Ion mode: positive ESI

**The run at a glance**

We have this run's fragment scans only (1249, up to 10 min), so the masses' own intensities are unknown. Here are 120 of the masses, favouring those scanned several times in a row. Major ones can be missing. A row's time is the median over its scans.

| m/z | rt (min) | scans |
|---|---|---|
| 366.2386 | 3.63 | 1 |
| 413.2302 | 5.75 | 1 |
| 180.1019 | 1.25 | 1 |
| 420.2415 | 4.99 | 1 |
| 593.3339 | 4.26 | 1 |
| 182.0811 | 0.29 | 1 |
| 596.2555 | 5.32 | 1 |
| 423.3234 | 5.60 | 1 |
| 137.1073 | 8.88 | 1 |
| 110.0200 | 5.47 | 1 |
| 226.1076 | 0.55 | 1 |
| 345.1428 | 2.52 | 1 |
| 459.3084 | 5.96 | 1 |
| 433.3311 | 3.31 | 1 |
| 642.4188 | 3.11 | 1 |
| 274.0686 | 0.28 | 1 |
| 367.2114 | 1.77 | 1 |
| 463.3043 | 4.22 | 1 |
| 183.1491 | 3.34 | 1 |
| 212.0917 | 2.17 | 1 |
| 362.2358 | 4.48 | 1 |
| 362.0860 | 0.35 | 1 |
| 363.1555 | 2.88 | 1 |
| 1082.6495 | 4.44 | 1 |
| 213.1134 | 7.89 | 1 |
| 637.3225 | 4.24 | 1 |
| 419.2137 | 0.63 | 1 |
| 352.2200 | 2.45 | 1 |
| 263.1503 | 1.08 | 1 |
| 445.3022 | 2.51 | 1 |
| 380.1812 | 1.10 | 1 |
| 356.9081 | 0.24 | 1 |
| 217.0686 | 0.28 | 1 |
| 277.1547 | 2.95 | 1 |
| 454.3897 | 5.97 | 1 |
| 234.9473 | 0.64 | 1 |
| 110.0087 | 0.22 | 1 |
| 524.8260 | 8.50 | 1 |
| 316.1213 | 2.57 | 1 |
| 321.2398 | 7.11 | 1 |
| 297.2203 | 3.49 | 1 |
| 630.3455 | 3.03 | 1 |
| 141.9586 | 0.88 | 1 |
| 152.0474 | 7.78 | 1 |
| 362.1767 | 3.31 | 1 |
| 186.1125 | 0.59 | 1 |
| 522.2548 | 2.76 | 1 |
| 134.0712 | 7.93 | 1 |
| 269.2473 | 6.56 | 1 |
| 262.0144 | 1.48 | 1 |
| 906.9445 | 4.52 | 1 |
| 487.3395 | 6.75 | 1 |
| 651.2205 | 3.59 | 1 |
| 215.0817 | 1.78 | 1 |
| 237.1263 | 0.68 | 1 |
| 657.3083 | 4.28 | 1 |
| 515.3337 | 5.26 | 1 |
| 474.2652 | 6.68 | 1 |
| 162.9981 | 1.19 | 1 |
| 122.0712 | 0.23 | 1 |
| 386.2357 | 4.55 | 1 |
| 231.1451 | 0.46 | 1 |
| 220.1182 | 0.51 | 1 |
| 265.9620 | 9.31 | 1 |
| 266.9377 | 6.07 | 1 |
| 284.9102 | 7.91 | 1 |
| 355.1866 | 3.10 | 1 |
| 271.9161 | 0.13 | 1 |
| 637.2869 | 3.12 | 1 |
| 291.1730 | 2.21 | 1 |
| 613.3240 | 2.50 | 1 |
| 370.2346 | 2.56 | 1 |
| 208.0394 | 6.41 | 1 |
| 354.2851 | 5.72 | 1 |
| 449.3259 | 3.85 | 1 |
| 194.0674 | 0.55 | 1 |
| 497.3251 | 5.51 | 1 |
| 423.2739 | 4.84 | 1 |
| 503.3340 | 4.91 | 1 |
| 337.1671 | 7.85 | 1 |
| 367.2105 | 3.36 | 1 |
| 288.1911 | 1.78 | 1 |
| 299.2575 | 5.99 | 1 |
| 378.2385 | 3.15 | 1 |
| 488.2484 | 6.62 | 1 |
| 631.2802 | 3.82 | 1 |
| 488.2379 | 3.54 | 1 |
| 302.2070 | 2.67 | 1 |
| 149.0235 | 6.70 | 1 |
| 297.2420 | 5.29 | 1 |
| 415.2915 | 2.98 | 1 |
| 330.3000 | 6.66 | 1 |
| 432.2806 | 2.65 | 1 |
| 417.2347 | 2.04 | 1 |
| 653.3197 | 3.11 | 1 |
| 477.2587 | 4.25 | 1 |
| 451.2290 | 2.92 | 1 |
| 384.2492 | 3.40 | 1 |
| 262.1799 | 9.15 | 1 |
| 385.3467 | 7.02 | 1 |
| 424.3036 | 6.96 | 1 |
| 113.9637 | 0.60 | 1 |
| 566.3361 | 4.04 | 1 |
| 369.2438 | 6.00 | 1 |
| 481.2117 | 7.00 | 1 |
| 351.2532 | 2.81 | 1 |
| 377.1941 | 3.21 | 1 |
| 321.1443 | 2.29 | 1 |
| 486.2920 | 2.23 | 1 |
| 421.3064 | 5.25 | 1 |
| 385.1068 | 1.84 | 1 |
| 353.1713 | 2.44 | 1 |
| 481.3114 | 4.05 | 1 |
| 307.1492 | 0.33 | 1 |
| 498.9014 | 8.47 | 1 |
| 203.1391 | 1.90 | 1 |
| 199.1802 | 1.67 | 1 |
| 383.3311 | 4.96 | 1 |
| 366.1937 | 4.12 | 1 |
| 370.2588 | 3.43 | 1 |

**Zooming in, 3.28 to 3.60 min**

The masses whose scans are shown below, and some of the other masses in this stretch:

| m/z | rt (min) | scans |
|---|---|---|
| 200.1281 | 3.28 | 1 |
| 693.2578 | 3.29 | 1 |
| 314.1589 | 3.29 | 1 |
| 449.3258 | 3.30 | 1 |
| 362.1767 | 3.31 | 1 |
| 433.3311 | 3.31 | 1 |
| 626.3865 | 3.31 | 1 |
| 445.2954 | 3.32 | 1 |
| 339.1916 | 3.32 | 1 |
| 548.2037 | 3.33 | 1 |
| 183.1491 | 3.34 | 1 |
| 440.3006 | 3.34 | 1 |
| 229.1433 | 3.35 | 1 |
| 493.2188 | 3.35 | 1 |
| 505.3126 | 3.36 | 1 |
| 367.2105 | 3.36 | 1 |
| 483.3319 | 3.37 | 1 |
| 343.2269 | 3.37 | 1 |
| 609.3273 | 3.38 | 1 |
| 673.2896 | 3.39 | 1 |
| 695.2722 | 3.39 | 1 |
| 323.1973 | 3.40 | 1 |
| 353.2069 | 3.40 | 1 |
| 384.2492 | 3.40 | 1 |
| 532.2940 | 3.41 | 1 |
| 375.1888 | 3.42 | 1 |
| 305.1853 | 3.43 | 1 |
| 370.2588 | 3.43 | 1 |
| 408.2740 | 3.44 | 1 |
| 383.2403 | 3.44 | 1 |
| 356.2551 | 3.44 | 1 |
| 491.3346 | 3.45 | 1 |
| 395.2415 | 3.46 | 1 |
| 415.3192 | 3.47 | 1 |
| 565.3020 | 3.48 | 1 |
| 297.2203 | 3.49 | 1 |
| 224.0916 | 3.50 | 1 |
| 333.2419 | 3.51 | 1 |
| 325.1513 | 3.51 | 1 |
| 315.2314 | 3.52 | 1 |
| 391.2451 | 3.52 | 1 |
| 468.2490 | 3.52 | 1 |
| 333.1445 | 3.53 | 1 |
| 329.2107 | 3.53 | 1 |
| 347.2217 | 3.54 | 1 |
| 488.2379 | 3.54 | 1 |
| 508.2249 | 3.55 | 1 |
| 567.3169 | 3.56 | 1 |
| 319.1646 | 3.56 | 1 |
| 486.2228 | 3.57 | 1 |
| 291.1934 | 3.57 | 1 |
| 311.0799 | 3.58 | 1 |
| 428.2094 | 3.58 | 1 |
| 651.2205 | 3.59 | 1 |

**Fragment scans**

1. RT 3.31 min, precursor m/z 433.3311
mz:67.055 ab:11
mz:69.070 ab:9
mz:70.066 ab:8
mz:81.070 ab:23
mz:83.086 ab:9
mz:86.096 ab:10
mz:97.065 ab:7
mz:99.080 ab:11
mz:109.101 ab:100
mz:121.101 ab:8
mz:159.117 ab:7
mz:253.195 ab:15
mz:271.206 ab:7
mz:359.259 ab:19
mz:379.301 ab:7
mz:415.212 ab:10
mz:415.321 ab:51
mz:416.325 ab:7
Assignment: Assigned product ions: 415.321 C27H43O3+, 109.101 C8H13+. The ion is best explained as C27H45O4+.

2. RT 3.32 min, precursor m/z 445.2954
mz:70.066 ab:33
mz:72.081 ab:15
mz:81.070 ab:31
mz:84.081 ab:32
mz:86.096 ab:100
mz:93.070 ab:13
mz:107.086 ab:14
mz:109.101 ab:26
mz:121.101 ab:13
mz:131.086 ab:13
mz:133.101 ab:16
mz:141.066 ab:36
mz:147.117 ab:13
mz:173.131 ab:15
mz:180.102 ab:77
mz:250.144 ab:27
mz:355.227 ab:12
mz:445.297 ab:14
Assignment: By mass alone: 141.066 C6H9N2O2+, 86.096 C5H12N+, 84.081 C5H10N+, 81.070 C6H9+, 70.066 C4H8N+.

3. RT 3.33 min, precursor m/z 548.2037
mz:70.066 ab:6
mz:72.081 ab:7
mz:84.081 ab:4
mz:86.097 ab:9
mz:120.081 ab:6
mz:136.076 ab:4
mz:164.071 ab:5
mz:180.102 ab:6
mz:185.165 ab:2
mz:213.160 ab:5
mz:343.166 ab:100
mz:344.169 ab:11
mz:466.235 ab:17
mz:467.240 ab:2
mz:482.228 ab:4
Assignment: Likely formula C29H29N3O8 ([M+H]+, ion C29H30N3O8+). A better scan would help confirm this. (p = 0.80).
Ranked candidates for C29H29N3O8 [M+H]+: CC(=O)NC1Cc2cccc(c2)Oc2cc(ccc2O)CC(C(=O)O)NC(=O)C(Cc2ccc(O)cc2)NC1=O 19% | CC(=O)NC1Cc2ccc(cc2)Oc2cc(ccc2O)CC(C(=O)O)N=C(O)C(Cc2ccc(O)cc2)N=C1O 14% | not listed 67%

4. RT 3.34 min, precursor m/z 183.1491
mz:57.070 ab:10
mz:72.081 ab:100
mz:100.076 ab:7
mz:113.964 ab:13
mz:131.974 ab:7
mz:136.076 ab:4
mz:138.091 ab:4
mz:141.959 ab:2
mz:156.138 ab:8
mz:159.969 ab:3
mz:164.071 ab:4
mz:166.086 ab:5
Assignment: Likely formula C10H18N2O ([M+H]+, ion C10H19N2O+). (p = 0.96)

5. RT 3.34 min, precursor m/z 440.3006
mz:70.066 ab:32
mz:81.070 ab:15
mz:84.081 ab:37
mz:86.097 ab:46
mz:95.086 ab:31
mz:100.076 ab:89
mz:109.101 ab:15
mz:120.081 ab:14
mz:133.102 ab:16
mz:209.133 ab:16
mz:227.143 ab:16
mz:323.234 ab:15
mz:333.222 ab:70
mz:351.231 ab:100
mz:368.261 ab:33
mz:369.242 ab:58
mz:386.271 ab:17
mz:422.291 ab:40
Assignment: Tentative composition C24H42NO6+. (p = 0.59)

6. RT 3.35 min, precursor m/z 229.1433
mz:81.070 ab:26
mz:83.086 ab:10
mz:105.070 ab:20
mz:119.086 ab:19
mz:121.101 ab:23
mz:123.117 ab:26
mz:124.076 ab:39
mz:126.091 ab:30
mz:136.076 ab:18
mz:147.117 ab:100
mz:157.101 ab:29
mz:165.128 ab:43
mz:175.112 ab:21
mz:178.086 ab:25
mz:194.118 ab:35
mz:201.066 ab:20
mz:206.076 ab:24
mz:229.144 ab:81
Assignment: Ion formula C12H21O4+; adduct and structure open. A better scan would help confirm this. (p = 0.96)

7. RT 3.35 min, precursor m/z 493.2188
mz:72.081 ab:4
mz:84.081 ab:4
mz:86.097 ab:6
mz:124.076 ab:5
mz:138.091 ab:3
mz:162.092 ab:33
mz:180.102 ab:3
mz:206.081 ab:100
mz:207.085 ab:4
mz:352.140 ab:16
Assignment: Tentative formulas, best first: C24H33N2O9+ 0.48; C25H37N2O4S2+ 0.12. By mass alone: 124.076 C7H10NO+, 86.097 C5H12N+.

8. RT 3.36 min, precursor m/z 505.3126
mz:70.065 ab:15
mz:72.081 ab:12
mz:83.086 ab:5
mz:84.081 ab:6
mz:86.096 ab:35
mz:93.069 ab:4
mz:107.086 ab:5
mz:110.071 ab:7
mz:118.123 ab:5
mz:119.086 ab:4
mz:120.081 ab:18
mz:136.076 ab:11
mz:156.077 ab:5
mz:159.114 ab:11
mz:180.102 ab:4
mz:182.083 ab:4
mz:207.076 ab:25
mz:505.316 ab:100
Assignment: By mass alone: 136.076 C8H10NO+, 120.081 C8H10N+, 86.096 C5H12N+, 72.081 C4H10N+, 70.065 C4H8N+.

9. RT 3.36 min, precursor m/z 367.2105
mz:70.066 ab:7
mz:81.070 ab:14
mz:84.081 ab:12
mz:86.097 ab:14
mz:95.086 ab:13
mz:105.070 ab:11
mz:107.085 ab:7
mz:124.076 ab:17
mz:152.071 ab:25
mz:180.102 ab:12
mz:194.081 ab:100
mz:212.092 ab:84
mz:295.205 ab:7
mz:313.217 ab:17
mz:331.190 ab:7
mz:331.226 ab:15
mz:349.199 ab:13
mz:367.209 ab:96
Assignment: Neutral losses: H2O to 349.199. By mass alone: 152.071 C8H10NO2+, 124.076 C7H10NO+, 95.086 C7H11+, 86.097 C5H12N+, 81.070 C6H9+.

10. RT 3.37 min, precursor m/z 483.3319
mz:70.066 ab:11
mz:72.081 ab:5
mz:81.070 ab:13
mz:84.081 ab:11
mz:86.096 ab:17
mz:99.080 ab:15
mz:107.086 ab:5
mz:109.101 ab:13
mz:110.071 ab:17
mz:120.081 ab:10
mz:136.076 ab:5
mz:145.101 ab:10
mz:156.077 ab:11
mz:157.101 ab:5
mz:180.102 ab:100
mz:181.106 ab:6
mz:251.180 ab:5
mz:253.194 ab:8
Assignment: By mass alone: 110.071 C5H8N3+, 109.101 C8H13+, 99.080 C6H11O+, 86.096 C5H12N+, 81.070 C6H9+.

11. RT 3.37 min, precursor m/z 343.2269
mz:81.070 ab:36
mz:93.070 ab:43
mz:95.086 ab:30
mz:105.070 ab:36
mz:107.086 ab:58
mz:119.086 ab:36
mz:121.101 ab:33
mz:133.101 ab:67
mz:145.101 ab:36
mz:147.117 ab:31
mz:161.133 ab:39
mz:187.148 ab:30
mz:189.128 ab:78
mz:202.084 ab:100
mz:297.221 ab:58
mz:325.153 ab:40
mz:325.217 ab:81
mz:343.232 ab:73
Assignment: Neutral losses: H2O to 325.217, CH2O2 to 297.221. By mass alone: 161.133 C12H17+, 133.101 C10H13+, 107.086 C8H11+, 93.070 C7H9+, 81.070 C6H9+.

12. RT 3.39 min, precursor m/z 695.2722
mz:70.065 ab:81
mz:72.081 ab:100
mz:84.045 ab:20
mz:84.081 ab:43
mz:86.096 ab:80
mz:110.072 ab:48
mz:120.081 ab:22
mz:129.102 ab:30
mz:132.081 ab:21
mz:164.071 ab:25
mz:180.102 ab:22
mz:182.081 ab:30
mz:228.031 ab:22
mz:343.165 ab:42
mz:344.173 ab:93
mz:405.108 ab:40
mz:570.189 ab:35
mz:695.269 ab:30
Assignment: By mass alone: 110.072 C5H8N3+, 86.096 C5H12N+, 84.081 C5H10N+, 72.081 C4H10N+, 70.065 C4H8N+.

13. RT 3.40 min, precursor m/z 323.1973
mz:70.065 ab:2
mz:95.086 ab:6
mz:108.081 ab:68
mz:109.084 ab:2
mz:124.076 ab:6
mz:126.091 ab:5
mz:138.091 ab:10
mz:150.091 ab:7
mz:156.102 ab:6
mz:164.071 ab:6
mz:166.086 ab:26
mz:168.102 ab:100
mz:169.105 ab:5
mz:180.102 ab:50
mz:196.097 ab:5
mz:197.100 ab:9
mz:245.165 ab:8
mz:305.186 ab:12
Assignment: Tentative composition C17H27N2O4+. (p = 0.64)

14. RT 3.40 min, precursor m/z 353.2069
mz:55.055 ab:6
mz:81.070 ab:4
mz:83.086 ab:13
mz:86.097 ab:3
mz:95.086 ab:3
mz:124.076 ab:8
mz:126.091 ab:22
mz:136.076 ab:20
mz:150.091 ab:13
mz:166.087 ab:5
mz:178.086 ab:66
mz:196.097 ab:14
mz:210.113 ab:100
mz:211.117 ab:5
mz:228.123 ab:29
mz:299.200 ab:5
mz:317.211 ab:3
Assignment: Assigned ions: 228.123 C11H18NO4+, 210.113 C11H16NO3+, 196.097 C10H14NO3+, 178.086 C10H12NO2+, 136.076 C8H10NO+, 126.091 C7H12NO+. Ion C18H29N2O5+; neutral C18H28N2O5, RDBE 6; structure open.

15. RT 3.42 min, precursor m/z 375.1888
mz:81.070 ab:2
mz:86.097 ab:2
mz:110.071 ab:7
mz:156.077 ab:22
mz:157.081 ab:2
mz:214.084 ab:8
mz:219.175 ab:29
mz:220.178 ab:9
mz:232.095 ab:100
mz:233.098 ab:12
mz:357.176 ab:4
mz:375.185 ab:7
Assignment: By mass alone: 156.077 C6H10N3O2+, 110.071 C5H8N3+.

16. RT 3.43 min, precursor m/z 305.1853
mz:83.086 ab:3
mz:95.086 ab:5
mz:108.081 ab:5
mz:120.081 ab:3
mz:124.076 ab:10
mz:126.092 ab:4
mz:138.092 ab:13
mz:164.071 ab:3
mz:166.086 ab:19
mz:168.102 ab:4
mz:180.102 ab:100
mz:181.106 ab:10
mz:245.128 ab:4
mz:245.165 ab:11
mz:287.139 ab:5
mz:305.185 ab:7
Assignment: Ion formula C17H25N2O3+; adduct and structure open. (p = 0.98)

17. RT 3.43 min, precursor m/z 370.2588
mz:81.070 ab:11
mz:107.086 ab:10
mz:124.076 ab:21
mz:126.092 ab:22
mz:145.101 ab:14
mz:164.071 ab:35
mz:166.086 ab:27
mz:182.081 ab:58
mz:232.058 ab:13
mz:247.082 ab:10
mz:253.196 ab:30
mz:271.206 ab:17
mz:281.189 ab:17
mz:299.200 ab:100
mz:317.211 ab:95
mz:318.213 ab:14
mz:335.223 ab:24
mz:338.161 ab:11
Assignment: Ion formula C20H36NO5+; adduct and structure open. (p = 1.00)

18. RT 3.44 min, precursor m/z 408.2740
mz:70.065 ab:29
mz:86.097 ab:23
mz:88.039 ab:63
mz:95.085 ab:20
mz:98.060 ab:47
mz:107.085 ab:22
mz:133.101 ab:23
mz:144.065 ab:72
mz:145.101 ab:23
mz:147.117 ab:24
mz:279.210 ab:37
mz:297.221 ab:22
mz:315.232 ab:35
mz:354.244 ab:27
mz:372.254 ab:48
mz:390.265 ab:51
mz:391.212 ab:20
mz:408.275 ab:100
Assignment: Assigned product ions: 144.065 C6H10NO3+, 88.039 C3H6NO2+. Ion formula C23H38NO5+; adduct and structure open. (p = 0.98)

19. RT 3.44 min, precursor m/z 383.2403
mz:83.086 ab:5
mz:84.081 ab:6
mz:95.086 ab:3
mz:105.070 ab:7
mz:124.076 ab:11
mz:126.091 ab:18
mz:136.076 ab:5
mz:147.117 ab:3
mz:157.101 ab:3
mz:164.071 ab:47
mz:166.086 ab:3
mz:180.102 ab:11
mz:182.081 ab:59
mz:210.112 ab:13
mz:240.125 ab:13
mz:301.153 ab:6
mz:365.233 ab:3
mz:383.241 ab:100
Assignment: By mass alone: 136.076 C8H10NO+, 126.091 C7H12NO+, 105.070 C8H9+, 84.081 C5H10N+, 83.086 C6H11+.

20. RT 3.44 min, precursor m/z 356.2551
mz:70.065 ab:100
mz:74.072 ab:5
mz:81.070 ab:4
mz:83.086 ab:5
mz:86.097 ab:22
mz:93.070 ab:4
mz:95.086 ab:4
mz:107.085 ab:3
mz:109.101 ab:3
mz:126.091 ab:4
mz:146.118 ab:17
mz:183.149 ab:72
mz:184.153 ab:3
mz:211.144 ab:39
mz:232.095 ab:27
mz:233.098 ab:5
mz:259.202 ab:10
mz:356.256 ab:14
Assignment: Likely formula C18H33N3O4 ([M+H]+, ion C18H34N3O4+). (p = 0.97)

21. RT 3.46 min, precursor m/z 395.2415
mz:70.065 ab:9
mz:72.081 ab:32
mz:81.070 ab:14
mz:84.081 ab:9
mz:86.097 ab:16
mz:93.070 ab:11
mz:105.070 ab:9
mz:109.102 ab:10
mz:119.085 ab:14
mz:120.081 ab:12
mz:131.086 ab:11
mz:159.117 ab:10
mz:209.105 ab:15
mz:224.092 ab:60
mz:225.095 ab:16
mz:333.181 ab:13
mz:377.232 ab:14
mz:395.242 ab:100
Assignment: Neutral losses: H2O to 377.232. By mass alone: 120.081 C8H10N+, 119.085 C9H11+, 86.097 C5H12N+, 81.070 C6H9+, 72.081 C4H10N+.

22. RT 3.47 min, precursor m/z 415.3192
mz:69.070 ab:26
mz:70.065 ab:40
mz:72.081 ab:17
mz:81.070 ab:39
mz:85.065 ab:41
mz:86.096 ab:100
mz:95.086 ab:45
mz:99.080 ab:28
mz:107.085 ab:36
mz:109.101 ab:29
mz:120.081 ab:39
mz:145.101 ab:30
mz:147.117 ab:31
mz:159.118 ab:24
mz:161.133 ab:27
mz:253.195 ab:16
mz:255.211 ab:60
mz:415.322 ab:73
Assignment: By mass alone: 120.081 C8H10N+, 95.086 C7H11+, 86.096 C5H12N+, 85.065 C5H9O+, 70.065 C4H8N+.

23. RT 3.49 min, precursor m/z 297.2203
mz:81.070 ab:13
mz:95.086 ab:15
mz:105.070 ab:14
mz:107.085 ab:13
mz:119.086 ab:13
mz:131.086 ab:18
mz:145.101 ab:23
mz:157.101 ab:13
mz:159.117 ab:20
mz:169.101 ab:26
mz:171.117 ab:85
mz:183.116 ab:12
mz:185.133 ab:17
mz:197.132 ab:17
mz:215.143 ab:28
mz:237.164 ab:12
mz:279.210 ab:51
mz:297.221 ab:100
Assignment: Peaks explained: 279.210 C21H27+, 215.143 C15H19O+, 171.117 C13H15+. Ion formula C21H29O+; adduct and structure open. (p = 1.00)

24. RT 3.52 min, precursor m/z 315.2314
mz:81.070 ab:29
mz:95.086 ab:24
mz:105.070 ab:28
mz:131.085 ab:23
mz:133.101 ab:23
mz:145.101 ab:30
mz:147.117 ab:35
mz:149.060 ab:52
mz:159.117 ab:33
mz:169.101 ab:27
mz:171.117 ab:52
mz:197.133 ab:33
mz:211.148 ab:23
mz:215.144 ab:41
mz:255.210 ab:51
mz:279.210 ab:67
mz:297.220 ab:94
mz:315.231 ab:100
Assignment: Assigned ions: 297.220 C21H29O+, 279.210 C21H27+, 255.210 C19H27+, 215.144 C15H19O+, 171.117 C13H15+, 149.060 C9H9O2+. Ion formula C21H31O2+; adduct and structure open. (p = 1.00).
Ranked candidates: 17alpha-hydroxypregnenolone, CC(=O)C1(O)CCC2C3CC=C4CC(O)CCC4(C)C3CCC21C as [M+H-H2O]+ 27% | 16-Dehydropregnenolone, CC(=O)C1=CCC2C3CC=C4CC(O)CCC4(C)C3CCC12C as [M+H]+ 21% | CC(=O)C1CCC2C3CC=C4CC(O)CCC4(C)C3CC(O)C12C as [M+H-H2O]+ 7% | CC(=O)C1=CCC2C3C(O)CC4CC(O)CCC4(C)C3CCC12C as [M+H-H2O]+ 6% | 16alpha-hydroxypregnenolone, CC(=O)C1C(O)CC2C3CC=C4CC(O)CCC4(C)C3CCC21C as [M+H-H2O]+ 5% | not listed 34%

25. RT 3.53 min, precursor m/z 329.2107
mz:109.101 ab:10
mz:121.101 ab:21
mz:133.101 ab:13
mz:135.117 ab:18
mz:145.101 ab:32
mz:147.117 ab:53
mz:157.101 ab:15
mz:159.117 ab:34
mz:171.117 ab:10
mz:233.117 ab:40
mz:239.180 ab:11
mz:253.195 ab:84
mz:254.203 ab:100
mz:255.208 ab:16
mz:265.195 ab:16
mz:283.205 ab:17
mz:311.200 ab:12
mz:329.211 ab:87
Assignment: Ion formula C21H29O3+; adduct and structure open. (p = 1.00)

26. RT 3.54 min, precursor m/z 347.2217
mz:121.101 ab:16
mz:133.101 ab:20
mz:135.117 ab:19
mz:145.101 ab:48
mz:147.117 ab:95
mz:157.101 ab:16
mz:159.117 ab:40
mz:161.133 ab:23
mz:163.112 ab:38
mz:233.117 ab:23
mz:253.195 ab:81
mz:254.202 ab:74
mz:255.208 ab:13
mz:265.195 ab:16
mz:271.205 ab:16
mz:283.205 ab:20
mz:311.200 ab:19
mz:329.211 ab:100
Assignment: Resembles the [M+H-H2O]+ spectrum of a known compound (CC1(C(=O)O)CCCC2(C)C1CCC13CC(CCC21)C1(CO)OC31, m/z 317.2111); the precursor differs by +CH2O. Ion formula C21H31O4+. The link is tentative.

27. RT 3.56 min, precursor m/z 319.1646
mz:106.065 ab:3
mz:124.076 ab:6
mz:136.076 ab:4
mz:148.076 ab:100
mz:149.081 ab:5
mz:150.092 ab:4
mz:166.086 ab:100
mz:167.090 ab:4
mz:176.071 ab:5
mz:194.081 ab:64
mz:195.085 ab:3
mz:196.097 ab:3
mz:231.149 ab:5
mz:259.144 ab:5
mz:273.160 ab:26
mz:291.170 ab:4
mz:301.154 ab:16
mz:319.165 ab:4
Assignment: Ion formula C17H23N2O4+; adduct and structure open. (p = 1.00)

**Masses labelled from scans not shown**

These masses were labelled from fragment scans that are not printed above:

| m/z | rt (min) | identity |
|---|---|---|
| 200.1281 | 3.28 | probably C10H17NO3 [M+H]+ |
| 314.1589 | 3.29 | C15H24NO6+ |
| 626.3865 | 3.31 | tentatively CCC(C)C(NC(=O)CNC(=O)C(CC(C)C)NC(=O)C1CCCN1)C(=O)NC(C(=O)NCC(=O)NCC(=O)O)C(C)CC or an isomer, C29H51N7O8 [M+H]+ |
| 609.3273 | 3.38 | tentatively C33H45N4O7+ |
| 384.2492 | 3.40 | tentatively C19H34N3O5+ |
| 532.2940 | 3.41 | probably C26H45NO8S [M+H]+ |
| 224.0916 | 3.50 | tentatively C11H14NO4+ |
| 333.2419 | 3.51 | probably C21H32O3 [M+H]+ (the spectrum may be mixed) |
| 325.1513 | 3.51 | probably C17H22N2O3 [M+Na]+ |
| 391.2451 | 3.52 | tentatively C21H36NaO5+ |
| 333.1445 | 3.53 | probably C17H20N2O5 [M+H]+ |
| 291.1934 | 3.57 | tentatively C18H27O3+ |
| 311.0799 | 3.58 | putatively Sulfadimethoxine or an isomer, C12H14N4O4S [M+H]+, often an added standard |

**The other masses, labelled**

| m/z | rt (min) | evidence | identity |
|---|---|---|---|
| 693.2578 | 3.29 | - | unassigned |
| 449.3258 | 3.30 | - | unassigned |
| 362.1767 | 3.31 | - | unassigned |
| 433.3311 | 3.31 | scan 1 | C27H45O4+ |
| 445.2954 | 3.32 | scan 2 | unassigned |
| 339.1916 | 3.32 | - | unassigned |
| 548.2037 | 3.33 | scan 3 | probably C29H29N3O8 [M+H]+ |
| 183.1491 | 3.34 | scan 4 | probably C10H18N2O [M+H]+ |
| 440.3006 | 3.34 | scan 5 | tentatively C24H42NO6+ |
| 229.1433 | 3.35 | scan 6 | probably C12H21O4+ |
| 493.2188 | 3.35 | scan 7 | unassigned |
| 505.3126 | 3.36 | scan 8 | unassigned |
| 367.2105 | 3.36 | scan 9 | unassigned |
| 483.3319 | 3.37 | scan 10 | unassigned |
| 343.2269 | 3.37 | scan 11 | unassigned |
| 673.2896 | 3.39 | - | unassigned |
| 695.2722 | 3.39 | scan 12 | unassigned |
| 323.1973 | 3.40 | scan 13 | tentatively C17H27N2O4+ |
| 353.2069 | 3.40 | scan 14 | C18H29N2O5+ |
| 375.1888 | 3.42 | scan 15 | unassigned |
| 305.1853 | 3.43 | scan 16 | C17H25N2O3+ |
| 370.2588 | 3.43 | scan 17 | C20H36NO5+ |
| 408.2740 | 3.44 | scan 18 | C23H38NO5+ |
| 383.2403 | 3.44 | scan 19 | unassigned |
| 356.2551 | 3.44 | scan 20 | probably C18H33N3O4 [M+H]+ |
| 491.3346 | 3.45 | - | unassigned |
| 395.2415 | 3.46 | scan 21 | unassigned |
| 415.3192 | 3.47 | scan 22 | unassigned |
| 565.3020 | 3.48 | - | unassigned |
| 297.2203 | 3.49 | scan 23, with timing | probably [M+H-2H2O]+ of the molecule that gives 333.2419 (C21H32O3) |
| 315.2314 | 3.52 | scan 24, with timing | probably [M+H-H2O]+ of the molecule that gives 333.2419 (C21H32O3) |
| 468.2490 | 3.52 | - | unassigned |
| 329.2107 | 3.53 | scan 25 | C21H29O3+ |
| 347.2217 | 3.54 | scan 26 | C21H31O4+ |
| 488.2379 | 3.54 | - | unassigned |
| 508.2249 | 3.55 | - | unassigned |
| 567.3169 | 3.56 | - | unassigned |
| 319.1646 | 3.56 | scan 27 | C17H23N2O4+ |
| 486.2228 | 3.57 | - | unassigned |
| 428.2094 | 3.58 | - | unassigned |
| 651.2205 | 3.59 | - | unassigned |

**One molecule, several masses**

- At 3.51 min, 3 masses probably come from one molecule, C21H32O3: 333.2419 [M+H]+, 315.2314 [M+H-H2O]+ and 297.2203 [M+H-2H2O]+.